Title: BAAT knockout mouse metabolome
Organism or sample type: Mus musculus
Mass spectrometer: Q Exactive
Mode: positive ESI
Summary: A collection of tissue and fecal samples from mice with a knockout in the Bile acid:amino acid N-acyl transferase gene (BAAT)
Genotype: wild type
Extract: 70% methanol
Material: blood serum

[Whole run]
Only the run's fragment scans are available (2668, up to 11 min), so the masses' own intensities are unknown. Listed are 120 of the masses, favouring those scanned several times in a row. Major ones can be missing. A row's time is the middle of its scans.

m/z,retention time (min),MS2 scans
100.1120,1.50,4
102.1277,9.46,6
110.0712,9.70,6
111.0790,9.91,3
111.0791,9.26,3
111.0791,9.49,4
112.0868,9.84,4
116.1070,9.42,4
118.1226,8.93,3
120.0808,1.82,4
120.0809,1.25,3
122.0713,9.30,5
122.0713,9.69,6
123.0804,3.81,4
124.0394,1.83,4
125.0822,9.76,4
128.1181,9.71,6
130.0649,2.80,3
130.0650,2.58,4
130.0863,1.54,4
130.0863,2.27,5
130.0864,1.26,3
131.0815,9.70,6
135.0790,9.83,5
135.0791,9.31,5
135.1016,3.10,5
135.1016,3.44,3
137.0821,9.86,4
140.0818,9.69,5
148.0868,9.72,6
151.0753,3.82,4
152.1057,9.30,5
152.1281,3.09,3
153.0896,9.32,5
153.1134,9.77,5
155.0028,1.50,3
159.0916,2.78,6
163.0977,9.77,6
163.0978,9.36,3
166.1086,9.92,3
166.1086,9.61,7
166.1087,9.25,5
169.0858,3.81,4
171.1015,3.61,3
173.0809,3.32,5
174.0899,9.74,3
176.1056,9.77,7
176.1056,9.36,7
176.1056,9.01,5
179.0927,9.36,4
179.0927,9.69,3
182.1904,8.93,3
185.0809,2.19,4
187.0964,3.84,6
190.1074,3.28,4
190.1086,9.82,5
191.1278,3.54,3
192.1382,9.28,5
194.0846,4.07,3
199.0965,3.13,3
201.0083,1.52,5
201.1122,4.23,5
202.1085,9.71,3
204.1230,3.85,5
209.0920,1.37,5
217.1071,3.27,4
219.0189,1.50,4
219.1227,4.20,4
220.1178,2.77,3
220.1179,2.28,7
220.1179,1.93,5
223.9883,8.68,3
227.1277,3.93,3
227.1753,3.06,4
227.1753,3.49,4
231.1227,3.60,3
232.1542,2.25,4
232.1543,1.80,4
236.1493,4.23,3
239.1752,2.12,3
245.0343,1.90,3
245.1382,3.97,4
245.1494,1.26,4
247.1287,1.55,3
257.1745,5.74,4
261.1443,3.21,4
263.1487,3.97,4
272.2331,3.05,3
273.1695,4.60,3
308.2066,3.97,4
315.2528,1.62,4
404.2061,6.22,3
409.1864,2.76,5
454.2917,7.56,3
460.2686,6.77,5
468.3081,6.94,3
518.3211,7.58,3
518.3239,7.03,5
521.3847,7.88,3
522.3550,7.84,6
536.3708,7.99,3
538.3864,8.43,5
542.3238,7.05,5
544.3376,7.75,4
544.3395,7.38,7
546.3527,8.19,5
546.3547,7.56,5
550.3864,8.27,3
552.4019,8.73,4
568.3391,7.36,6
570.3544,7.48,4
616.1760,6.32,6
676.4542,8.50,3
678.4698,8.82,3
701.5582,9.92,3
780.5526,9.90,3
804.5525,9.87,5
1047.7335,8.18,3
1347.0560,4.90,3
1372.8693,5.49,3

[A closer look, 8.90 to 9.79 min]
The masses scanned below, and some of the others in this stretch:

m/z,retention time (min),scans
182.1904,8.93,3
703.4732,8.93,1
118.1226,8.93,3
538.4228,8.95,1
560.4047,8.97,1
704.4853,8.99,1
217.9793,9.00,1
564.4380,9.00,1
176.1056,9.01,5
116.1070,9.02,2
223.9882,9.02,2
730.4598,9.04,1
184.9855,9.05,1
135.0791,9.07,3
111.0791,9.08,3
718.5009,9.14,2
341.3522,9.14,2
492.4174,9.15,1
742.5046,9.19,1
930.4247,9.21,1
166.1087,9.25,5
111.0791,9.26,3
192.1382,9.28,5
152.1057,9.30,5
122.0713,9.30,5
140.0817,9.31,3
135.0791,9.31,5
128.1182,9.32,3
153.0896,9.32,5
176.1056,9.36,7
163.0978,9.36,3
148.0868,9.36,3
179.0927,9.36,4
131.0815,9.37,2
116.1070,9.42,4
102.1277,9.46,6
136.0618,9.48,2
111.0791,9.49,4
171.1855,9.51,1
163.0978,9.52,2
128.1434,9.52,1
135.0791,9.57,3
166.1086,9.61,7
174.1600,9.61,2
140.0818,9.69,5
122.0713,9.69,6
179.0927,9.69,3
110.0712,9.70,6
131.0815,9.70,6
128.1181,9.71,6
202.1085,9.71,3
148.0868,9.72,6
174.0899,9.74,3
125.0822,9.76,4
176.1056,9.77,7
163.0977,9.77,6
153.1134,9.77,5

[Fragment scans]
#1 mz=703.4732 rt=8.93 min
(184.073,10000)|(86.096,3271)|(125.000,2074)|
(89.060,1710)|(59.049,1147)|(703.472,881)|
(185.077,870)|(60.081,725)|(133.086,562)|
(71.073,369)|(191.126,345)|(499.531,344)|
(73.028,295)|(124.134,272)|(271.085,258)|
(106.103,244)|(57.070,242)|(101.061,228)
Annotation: Low-mass fragments fit 133.086 C6H13O3+, 89.060 C4H9O2+, 86.096 C5H12N+, 60.081 C3H10N+, 59.049 C3H7O+. Commonly read as 89.060 (polyethylene glycol unit), though other structures fit.

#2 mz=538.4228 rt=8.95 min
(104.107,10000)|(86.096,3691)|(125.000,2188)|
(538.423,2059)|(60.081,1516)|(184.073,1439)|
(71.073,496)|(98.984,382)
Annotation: Likely formula C28H60NO6P ([M+H]+, ion C28H61NO6P+). Likely class: Glycerophospholipids.
Peak assignments: 60.081 = C3H10N+ | 86.096 = C5H12N+ | 104.107 = C5H14NO+ | 125.000 = C2H6O4P+ | 184.073 = C5H15NO4P+ | 538.423 = C28H61NO6P+ (precursor)

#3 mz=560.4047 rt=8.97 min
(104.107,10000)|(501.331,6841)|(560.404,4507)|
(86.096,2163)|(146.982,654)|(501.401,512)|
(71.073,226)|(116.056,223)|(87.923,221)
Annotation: Elutes with scan 2, and the two masses fit one molecule, C28H60NO6P, as [M+H]+ there and [M+Na]+ here. Likely the lipid LPC O-20:0 (C28H60NO6P, [M+Na]+).
Peak assignments: 86.096 = C5H12N+ | 104.107 = C5H14NO+ | 146.982 = C2H5NaO4P+ | 501.331 = C25H51NaO6P+ loss of C3H9N | 560.404 = C28H60NNaO6P+ (precursor)

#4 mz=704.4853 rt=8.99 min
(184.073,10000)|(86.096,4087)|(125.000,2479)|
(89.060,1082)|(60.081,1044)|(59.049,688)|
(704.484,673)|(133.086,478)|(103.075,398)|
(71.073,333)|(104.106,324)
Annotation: Tentative composition C37H71NO9P+. This ion alone may not settle the call.
Peak assignments: 59.049 = C3H7O+ | 60.081 = C3H10N+ | 86.096 = C5H12N+ | 125.000 = C2H6O4P+ | 184.073 = C5H15NO4P+ | 704.484 = C37H71NO9P+ (precursor)

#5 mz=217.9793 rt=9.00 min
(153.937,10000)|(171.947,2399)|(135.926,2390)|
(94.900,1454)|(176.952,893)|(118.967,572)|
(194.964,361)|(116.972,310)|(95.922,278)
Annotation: Likely inorganic or metal-containing ion.

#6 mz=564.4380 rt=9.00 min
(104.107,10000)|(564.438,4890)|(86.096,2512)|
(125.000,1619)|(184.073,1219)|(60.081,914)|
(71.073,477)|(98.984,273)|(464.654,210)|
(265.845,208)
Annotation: Likely formula C30H62NO6P ([M+H]+, ion C30H63NO6P+). Likely class: Glycerophospholipids.
Peak assignments: 60.081 = C3H10N+ | 86.096 = C5H12N+ | 104.107 = C5H14NO+ | 125.000 = C2H6O4P+ | 184.073 = C5H15NO4P+ | 564.438 = C30H63NO6P+ (precursor)

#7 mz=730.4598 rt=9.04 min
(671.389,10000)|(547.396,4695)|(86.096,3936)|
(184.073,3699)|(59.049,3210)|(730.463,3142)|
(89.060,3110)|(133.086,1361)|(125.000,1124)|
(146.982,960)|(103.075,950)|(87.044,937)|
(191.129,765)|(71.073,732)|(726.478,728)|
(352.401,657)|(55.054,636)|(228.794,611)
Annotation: Tentative composition C36H70NNaO10P+. This ion alone may not settle the call.
Peak assignments: 55.054 = C4H7+ | 59.049 = C3H7O+ | 86.096 = C5H12N+ | 87.044 = C4H7O2+ | 103.075 = C5H11O2+ | 146.982 = C2H5NaO4P+ | 547.396 = C31H56NaO6+ | 671.389 = C33H61NaO10P+ loss of C3H9N | 730.463 = C36H70NNaO10P+ (precursor)

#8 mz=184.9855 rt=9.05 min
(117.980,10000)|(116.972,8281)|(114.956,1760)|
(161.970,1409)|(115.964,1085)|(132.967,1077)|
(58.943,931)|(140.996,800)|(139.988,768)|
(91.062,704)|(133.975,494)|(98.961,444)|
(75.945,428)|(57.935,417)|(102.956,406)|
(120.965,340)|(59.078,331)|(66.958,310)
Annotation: Likely inorganic or metal-containing ion.

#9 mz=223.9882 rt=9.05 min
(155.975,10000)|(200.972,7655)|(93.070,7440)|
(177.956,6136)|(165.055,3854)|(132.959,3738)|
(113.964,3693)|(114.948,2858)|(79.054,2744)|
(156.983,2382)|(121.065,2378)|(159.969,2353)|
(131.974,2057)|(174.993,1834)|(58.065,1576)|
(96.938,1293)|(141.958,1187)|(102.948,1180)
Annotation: Likely inorganic or metal-containing ion.

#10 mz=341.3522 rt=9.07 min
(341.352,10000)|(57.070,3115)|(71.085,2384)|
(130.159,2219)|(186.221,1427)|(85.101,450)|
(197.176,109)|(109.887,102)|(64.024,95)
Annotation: Tentatively 1-dodecyl-3-octylurea, CCCCCCCCCCCCNC(=O)NCCCCCCCC or a related isomer (C21H44N2O, [M+H]+). Likely class: Organic carbonic acids and derivatives.
Peak assignments: 57.070 = C4H9+ | 71.085 = C5H11+ | 85.101 = C6H13+ | 130.159 = C8H20N+ | 186.221 = C12H28N+ | 341.352 = C21H45N2O+ (precursor)

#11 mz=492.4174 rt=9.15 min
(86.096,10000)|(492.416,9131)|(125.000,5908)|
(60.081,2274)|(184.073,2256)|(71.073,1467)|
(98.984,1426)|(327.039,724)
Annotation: Ion formula C27H59NO4P+; adduct and structure open.
Peak assignments: 60.081 = C3H10N+ | 86.096 = C5H12N+ | 98.984 = H4O4P+ | 125.000 = C2H6O4P+ | 184.073 = C5H15NO4P+ | 492.416 = C27H59NO4P+ (precursor)

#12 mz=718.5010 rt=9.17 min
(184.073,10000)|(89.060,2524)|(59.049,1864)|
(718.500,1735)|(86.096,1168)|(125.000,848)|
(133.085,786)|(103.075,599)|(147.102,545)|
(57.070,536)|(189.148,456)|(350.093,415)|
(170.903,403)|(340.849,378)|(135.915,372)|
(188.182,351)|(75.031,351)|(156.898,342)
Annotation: Tentative formulas, best first: C38H73NO9P+ 0.82. Top candidate: [M+H]+ of C38H72NO9P. Assuming C38H73NO9P+: assigned product ions: 189.148 C10H21O3+, 184.073 C5H15NO4P+, 147.102 C7H15O3+, 125.000 C2H6O4P+, 103.075 C5H11O2+, 86.096 C5H12N+, 59.049 C3H7O+, 57.070 C4H9+.

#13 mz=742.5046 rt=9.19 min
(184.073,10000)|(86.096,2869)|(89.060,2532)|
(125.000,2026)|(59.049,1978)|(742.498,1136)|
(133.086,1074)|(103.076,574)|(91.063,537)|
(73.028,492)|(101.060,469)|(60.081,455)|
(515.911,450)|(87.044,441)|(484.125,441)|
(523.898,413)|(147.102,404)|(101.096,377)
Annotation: A weak lead: PC 32:4;O, C40H72NO9P, [M+H]+.
Peak assignments: 59.049 = C3H7O+ | 60.081 = C3H10N+ | 73.028 = C3H5O2+ | 86.096 = C5H12N+ | 87.044 = C4H7O2+ | 101.060 = C5H9O2+ | 103.076 = C5H11O2+ | 125.000 = C2H6O4P+ | 147.102 = C7H15O3+ | 184.073 = C5H15NO4P+ | 742.498 = C40H73NO9P+ (precursor)

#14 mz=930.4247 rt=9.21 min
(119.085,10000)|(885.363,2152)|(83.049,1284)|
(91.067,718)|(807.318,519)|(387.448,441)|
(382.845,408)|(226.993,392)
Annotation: Low-mass fragments fit 119.085 C9H11+, 83.049 C5H7O+.

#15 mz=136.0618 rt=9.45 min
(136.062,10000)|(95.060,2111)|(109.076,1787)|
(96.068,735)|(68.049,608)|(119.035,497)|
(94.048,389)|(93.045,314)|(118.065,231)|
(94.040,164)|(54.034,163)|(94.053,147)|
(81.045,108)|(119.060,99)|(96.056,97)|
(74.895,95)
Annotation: Ion formula C5H6N5+; adduct and structure open.

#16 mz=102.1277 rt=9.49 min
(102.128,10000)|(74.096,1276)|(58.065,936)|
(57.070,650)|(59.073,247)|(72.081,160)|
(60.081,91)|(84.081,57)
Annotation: [M+H]+ of C6H15N, probably Triethylamine, CCN(CC)CC. Likely class: Organonitrogen compounds.
Peak assignments: 57.070 = C4H9+ loss of C2H7N | 58.065 = C3H8N+ loss of C3H8 | 60.081 = C3H10N+ loss of C3H6 | 72.081 = C4H10N+ loss of C2H6 | 74.096 = C4H12N+ loss of C2H4 | 102.128 = C6H16N+ (precursor)
Possible structures for C6H15N [M+H]+ (probability): Triethylamine, CCN(CC)CC, p=76% | none of these, p=24%

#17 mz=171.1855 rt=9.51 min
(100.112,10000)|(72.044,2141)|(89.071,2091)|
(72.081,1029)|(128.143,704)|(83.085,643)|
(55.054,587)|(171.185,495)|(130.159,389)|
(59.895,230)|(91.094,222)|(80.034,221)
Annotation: Likely formula C10H22N2 ([M+H]+, ion C10H23N2+).
Peak assignments: 55.054 = C4H7+ | 72.081 = C4H10N+ loss of C6H13N | 83.085 = C6H11+ loss of C4H12N2 | 100.112 = C6H14N+ loss of C4H9N | 128.143 = C8H18N+ loss of C2H5N | 171.185 = C10H23N2+ (precursor)

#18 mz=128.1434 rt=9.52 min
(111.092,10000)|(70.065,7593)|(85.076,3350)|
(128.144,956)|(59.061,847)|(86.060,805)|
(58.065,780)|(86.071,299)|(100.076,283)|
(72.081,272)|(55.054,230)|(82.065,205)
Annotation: Likely formula C8H17N ([M+H]+, ion C8H18N+). Much of the strong signal is not assigned to this ion.

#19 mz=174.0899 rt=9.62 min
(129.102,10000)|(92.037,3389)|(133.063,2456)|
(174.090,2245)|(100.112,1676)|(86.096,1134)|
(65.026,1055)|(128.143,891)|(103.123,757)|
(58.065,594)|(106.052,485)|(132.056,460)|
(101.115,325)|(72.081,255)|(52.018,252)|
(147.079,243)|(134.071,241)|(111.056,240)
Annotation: Low-mass fragments fit 100.112 C6H14N+, 86.096 C5H12N+, 58.065 C3H8N+.

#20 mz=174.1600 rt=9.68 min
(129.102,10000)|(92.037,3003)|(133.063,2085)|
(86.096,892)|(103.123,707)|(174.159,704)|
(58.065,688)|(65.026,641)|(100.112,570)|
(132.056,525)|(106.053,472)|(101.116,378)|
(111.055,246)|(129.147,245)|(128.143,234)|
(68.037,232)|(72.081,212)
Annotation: Tentative composition C8H20N3O+.
Peak assignments: 58.065 = C3H8N+ | 86.096 = C5H12N+ loss of C3H8N2O | 100.112 = C6H14N+ loss of C2H6N2O | 103.123 = C5H15N2+ loss of C3H5NO | 129.102 = C6H13N2O+ loss of C2H7N | 174.159 = C8H20N3O+ (precursor)

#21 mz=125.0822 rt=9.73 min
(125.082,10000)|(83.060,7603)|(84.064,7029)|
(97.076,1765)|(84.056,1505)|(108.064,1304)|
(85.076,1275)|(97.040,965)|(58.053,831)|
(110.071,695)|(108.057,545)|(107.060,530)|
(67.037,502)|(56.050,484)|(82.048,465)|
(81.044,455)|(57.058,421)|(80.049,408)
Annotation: Low-mass fragments fit 110.071 C5H8N3+, 97.076 C5H9N2+, 84.056 C3H6N3+, 83.060 C4H7N2+, 81.044 C4H5N2+, 80.049 C5H6N+, 56.050 C3H6N+.

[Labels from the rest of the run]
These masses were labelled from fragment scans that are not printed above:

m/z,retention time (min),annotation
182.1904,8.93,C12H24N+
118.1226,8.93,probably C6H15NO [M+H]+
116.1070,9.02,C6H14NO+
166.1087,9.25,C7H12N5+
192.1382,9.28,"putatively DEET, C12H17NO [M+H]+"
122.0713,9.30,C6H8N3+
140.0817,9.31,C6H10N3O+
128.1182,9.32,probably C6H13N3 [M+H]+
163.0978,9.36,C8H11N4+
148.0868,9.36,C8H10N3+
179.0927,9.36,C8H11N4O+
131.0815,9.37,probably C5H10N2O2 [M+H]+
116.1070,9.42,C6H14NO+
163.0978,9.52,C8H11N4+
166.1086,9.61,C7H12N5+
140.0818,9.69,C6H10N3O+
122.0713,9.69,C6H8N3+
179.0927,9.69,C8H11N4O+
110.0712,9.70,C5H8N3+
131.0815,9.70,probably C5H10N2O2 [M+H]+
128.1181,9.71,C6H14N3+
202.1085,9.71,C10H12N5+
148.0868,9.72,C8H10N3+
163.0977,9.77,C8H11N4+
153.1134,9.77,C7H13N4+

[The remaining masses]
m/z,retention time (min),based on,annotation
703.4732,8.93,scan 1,no label
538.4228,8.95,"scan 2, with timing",probably [M+H]+ of the molecule that gives 560.4047 (likely LPC O-20:0)
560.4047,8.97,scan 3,"likely LPC O-20:0, C28H60NO6P [M+Na]+"
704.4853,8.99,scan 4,tentatively C37H71NO9P+
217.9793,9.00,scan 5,probably an inorganic or metal-containing ion
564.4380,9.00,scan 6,probably C30H62NO6P [M+H]+
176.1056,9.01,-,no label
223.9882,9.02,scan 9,probably an inorganic or metal-containing ion
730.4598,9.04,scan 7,tentatively C36H70NNaO10P+
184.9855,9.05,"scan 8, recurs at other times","probably an inorganic or metal-containing ion (perhaps background, or a peak's tail)"
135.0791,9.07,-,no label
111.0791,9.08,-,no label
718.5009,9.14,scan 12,no label
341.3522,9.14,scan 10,"tentatively 1-dodecyl-3-octylurea or an isomer, C21H44N2O [M+H]+, usually a lab contaminant"
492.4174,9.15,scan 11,C27H59NO4P+
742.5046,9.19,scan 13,"tentatively PC 32:4;O, C40H72NO9P [M+H]+"
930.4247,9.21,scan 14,no label
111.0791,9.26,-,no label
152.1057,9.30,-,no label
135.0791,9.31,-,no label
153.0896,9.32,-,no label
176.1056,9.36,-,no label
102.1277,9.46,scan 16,"likely Triethylamine, C6H15N [M+H]+, usually a lab contaminant"
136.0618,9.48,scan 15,probably C5H6N5+
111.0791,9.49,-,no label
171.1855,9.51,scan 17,probably C10H22N2 [M+H]+
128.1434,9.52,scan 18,probably C8H17N [M+H]+ (the spectrum may be mixed)
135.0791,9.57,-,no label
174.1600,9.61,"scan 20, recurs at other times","tentatively C8H20N3O+ (perhaps background, or a peak's tail)"
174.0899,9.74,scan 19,no label
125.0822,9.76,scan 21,no label
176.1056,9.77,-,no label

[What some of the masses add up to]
- At 8.97 min, 2 masses probably come from one molecule, likely LPC O-20:0 (C28H60NO6P): 560.4047 [M+Na]+ and 538.4228 [M+H]+.